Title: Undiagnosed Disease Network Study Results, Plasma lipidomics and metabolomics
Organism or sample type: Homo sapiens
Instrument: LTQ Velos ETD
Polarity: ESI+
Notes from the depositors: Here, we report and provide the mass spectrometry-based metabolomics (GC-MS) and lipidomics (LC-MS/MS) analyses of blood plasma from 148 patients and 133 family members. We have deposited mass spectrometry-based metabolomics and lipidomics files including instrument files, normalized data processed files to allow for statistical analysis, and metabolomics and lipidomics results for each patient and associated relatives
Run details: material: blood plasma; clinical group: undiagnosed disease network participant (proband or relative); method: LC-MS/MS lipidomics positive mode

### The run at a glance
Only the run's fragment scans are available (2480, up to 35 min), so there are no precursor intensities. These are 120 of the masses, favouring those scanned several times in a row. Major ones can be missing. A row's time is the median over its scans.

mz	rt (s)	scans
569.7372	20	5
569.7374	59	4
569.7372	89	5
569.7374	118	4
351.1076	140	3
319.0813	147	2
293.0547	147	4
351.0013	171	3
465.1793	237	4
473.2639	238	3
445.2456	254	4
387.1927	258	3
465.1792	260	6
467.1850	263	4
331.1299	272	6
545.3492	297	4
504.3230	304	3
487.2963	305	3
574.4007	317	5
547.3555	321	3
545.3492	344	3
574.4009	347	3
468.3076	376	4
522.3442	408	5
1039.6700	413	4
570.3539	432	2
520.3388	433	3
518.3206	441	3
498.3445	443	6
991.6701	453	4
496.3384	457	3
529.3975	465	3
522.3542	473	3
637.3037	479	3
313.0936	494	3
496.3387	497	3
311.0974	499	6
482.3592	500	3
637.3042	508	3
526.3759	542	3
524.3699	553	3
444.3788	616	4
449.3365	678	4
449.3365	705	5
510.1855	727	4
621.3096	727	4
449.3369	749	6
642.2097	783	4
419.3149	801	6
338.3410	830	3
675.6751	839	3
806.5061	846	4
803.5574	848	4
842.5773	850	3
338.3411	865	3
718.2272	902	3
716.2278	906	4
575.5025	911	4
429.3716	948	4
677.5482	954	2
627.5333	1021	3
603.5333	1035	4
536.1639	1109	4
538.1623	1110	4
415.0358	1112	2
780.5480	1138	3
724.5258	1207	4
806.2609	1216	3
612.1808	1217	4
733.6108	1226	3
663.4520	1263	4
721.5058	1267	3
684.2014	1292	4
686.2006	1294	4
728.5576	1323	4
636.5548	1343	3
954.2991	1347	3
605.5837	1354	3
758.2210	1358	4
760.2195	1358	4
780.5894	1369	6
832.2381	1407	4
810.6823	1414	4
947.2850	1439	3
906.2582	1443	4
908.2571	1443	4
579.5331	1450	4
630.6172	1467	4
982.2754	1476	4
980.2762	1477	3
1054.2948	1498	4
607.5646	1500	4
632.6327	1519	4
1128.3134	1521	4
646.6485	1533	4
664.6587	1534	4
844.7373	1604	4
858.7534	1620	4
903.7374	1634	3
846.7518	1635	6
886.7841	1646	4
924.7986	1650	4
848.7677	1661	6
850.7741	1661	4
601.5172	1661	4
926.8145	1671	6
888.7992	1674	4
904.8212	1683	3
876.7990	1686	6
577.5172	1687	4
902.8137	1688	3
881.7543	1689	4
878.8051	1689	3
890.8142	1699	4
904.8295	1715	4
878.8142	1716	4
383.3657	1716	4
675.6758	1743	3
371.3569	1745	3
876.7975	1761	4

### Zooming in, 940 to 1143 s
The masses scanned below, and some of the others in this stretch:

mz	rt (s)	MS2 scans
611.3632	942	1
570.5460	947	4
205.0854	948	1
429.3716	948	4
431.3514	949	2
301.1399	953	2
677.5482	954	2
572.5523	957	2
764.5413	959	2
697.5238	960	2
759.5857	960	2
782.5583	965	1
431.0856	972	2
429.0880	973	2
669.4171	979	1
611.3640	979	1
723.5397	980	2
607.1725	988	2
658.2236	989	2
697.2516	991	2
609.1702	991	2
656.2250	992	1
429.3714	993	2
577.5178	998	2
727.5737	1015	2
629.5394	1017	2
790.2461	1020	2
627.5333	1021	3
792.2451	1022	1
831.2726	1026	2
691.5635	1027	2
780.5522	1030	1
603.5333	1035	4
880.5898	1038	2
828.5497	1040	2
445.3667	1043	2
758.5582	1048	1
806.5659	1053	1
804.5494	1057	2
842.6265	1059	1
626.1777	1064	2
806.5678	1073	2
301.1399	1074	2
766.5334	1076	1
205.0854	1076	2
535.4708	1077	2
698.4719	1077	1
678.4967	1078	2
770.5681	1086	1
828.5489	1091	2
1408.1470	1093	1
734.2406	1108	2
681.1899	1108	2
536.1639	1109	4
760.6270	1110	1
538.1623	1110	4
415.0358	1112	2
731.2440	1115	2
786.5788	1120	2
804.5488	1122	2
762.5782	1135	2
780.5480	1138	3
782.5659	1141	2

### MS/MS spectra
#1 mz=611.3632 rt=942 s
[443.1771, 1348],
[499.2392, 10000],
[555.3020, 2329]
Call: Mass differences fit C4H8 to 555.3020. Fragment formulas: 555.3020 C36H44O3P+, 499.2392 C32H36O3P+, 443.1771 C28H28O3P+. Ion formula probably C40H52O3P+. Likely class: Benzene and substituted derivatives.
Ranked candidates for C40H51O3P [M+H]+: CC(C)(C)c1ccc(OP(Oc2ccc(-c3ccccc3)cc2)Oc2ccc(C(C)(C)C)cc2C(C)(C)C)c(C(C)(C)C)c1 (in silico) (10%); none of these (90%)

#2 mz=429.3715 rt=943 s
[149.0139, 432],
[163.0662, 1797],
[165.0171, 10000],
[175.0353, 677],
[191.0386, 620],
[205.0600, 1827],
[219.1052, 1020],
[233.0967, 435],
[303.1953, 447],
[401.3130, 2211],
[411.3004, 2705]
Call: Ion formula C29H49O2+; adduct and structure open. This scan alone may not settle the call. Some main peaks are unassigned, so the spectrum may be mixed.

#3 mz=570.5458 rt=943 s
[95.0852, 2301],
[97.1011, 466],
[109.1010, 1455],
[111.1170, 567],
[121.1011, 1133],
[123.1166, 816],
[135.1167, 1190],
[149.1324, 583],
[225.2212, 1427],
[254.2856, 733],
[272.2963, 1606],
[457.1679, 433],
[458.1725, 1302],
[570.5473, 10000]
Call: Fragments with one fitting formula: 135.1167 C10H15+, 123.1166 C9H15+, 121.1011 C9H13+, 109.1010 C8H13+, 95.0852 C7H11+.

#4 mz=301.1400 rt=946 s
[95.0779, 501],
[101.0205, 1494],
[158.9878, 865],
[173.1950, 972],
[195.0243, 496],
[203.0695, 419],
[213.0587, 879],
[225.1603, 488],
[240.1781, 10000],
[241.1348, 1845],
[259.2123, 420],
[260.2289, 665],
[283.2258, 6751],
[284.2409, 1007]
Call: Fragment formulas: 203.0695 C12H11O3+, 101.0205 C2H6NaO3+. Ion formula probably C16H22NaO4+.

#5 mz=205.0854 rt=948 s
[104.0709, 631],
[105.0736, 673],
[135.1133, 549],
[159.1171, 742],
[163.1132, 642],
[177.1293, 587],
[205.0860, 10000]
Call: Ion formula probably C12H13O3+. This scan alone may not settle the call.

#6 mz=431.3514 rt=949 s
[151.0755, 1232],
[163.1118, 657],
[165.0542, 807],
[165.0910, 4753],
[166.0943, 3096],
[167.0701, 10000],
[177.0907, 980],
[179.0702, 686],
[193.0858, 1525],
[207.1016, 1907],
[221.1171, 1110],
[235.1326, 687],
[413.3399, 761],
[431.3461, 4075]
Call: Ion formula C28H47O3+; adduct and structure open. This scan alone may not settle the call.
Ranked candidates for C28H46O3 [M+H]+: CC(=CCC1=C(O)C(C)=C(C)C(=O)C1=O)CCCC(C)CCCC(C)CCCC(C)C (21%); CC1=C(C)C2=C(CCC(C)(CCCC(C)CCCC(C)CCCC(C)C)O2)C(=O)C1=O (15%); none of these (64%)

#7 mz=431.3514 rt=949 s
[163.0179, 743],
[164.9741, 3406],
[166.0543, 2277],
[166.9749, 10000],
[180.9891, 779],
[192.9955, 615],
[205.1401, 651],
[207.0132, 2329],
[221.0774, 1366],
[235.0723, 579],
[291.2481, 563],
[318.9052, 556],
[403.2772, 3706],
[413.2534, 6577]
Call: Ion formula C28H47O3+; adduct and structure open. This scan alone may not settle the call. Some main peaks are unassigned, so the spectrum may be mixed.

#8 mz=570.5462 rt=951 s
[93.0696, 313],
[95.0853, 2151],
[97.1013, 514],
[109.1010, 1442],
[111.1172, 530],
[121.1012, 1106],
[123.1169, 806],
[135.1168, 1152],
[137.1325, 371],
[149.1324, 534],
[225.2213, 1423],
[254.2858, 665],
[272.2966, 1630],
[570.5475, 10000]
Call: Fragments with one fitting formula: 135.1168 C10H15+, 123.1169 C9H15+, 121.1012 C9H13+, 109.1010 C8H13+, 95.0853 C7H11+.

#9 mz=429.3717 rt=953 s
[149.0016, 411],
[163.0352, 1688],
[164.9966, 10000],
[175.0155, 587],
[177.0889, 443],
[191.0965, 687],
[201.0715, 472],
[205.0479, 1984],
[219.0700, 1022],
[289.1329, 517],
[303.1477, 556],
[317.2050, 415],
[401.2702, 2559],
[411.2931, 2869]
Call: Ion formula C29H49O2+; adduct and structure open. This scan alone may not settle the call. Some main peaks are unassigned, so the spectrum may be mixed.

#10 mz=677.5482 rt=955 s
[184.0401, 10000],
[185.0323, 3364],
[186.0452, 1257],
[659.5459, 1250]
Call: Ion formula probably C37H76N2O6P+. The selected precursor is its M+2 isotope peak.

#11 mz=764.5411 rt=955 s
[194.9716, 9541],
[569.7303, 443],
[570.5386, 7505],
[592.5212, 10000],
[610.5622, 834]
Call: Ion formula probably C40H79NO10P+. This scan alone may not settle the call.

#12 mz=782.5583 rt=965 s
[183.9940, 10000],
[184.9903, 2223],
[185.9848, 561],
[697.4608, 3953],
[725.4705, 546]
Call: Tentatively the lipid PC 36:5 (C44H79NO8P, [M]+). The selected precursor is its M+2 isotope peak.

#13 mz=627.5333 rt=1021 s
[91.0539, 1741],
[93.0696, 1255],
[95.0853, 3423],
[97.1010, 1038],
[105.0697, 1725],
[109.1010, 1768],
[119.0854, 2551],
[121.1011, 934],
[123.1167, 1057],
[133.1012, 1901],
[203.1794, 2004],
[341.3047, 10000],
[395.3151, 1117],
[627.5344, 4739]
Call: Assigned ions: 341.3047 C21H41O3+, 119.0854 C9H11+, 95.0853 C7H11+. Ion formula probably C41H71O4+.

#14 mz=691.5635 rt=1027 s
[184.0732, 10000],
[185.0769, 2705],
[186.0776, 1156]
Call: Reads as inorganic or metal-containing ion. This scan alone may not settle the call.

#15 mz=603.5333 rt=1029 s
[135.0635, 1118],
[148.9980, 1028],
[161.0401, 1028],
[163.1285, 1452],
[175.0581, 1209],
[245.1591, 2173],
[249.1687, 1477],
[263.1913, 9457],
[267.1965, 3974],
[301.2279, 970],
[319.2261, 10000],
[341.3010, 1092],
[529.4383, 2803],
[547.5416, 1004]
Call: Ion formula probably C39H71O4+.

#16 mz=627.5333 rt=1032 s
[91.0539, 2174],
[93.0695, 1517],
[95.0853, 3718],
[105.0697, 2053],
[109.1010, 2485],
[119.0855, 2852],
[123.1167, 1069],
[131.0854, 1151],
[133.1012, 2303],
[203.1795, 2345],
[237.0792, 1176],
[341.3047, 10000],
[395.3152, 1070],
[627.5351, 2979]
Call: Assigned product ions: 341.3047 C21H41O3+, 95.0853 C7H11+. Ion formula probably C41H71O4+.

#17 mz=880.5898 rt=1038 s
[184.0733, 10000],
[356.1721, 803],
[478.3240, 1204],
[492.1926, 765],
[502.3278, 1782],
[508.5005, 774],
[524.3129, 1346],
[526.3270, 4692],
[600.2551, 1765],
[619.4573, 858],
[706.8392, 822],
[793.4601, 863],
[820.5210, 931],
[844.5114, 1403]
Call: Ion formula probably C45H87NO13P+. This scan alone may not settle the call.

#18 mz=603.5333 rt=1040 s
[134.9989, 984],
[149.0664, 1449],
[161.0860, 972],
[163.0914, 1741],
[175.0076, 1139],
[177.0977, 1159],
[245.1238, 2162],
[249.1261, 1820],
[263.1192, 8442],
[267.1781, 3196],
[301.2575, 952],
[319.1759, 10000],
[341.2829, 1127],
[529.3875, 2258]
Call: Ion formula probably C39H71O4+. This scan alone may not settle the call. Some main peaks are unassigned, so the spectrum may be mixed.

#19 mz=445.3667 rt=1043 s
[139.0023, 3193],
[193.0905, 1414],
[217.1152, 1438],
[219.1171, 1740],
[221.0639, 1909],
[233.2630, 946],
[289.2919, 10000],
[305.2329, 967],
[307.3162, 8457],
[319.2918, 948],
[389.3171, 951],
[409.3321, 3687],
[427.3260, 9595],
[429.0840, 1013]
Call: Ion formula probably C29H49O3+. This scan alone may not settle the call. Some main peaks are unassigned, so the spectrum may be mixed.

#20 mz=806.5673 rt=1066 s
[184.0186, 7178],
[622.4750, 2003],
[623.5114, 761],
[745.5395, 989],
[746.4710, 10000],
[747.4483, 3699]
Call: Ion formula probably C46H81NO8P+. This scan alone may not settle the call. Some main peaks are unassigned, so the spectrum may be mixed.

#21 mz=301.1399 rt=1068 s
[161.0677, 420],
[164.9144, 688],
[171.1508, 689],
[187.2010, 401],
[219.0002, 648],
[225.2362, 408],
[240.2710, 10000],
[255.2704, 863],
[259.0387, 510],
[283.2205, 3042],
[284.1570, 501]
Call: Ion formula C16H22NaO4+; adduct and structure open. Another ion of the same compound would help confirm this.

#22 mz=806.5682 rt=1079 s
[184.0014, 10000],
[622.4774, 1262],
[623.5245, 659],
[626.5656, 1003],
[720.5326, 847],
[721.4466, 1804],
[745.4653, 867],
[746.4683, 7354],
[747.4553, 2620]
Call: Assigned product ions: 720.5326 C42H75NO6P+, 184.0014 C3H7NO6P+. C46H81NO8P+; most likely C46H80NO8P as [M+H]+. No structure assigned.

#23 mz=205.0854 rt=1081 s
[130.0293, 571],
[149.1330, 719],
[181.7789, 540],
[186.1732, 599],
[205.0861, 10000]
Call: Ion formula probably C12H13O3+.

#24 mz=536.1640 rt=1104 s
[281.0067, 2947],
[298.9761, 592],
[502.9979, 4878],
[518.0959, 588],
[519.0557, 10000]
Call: Reads as siloxane background ion. This scan alone may not settle the call.

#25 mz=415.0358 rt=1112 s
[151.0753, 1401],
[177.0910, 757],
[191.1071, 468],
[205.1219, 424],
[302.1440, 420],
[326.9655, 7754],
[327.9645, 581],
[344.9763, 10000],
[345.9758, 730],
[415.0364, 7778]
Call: Reads as inorganic or metal-containing ion.

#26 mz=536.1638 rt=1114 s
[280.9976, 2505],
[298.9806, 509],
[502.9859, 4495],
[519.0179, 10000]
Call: Reads as siloxane background ion. This scan alone may not settle the call.

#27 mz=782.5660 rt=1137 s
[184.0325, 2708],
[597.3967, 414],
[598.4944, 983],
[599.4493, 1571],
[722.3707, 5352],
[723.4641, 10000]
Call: Ion formula probably C44H81NO8P+. This scan alone may not settle the call. Some main peaks are unassigned, so the spectrum may be mixed.

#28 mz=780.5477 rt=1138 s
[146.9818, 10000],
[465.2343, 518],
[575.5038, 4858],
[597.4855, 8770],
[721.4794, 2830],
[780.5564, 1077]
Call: Assigned product ions: 721.4794 C39H71NaO8P+, 575.5038 C37H67O4+, 146.9818 C2H5NaO4P+. C42H80NNaO8P+; most likely C42H80NO8P as [M+Na]+. No structure assigned. Likely class: Glycerophospholipids.

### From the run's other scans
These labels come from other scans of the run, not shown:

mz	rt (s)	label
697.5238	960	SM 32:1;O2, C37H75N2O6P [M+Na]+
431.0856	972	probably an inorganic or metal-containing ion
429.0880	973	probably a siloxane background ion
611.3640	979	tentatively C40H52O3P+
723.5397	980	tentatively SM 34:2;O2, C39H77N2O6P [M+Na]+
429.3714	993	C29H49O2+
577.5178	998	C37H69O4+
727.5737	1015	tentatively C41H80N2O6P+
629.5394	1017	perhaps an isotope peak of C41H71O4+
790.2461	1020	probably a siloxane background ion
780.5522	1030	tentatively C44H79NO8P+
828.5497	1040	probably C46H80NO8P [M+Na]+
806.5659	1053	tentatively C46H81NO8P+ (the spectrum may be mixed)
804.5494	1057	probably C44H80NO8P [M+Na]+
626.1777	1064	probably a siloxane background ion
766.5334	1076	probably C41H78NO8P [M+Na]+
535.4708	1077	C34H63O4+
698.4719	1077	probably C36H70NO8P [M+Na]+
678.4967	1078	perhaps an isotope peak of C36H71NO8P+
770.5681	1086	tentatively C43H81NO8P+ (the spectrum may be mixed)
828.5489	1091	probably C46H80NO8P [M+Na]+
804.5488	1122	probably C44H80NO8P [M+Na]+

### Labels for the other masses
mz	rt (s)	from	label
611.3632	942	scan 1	tentatively C40H52O3P+
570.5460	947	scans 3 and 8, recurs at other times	unknown (perhaps background, or a peak's tail)
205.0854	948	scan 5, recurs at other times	tentatively C12H13O3+ (perhaps background, or a peak's tail)
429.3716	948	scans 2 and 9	probably C29H49O2+ (the spectrum may be mixed)
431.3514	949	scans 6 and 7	probably C28H47O3+
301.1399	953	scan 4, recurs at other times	tentatively C16H22NaO4+ (perhaps background, or a peak's tail)
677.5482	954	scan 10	perhaps an isotope peak of C37H76N2O6P+
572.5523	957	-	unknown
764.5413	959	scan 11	tentatively C40H79NO10P+
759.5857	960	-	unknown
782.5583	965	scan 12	perhaps an isotope peak of C44H79NO8P+
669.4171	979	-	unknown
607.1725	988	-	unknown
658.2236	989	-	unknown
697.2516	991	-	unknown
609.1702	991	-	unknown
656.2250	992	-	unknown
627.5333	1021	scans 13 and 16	tentatively C41H71O4+
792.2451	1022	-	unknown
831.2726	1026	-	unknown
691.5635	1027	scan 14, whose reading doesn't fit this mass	unknown
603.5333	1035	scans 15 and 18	tentatively C39H71O4+
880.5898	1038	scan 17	tentatively C45H87NO13P+
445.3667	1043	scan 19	tentatively C29H49O3+ (the spectrum may be mixed)
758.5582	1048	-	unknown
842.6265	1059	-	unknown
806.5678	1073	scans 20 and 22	probably C46H80NO8P [M+H]+
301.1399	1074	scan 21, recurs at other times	probably C16H22NaO4+ (perhaps background, or a peak's tail)
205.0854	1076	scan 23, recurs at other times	tentatively C12H13O3+ (perhaps background, or a peak's tail)
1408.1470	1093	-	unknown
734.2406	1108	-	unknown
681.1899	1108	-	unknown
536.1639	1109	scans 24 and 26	probably a siloxane background ion
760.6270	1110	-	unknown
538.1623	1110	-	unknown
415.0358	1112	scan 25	probably an inorganic or metal-containing ion
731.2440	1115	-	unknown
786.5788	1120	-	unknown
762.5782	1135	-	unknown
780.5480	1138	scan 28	probably C42H80NO8P [M+Na]+
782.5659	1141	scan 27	tentatively C44H81NO8P+ (the spectrum may be mixed)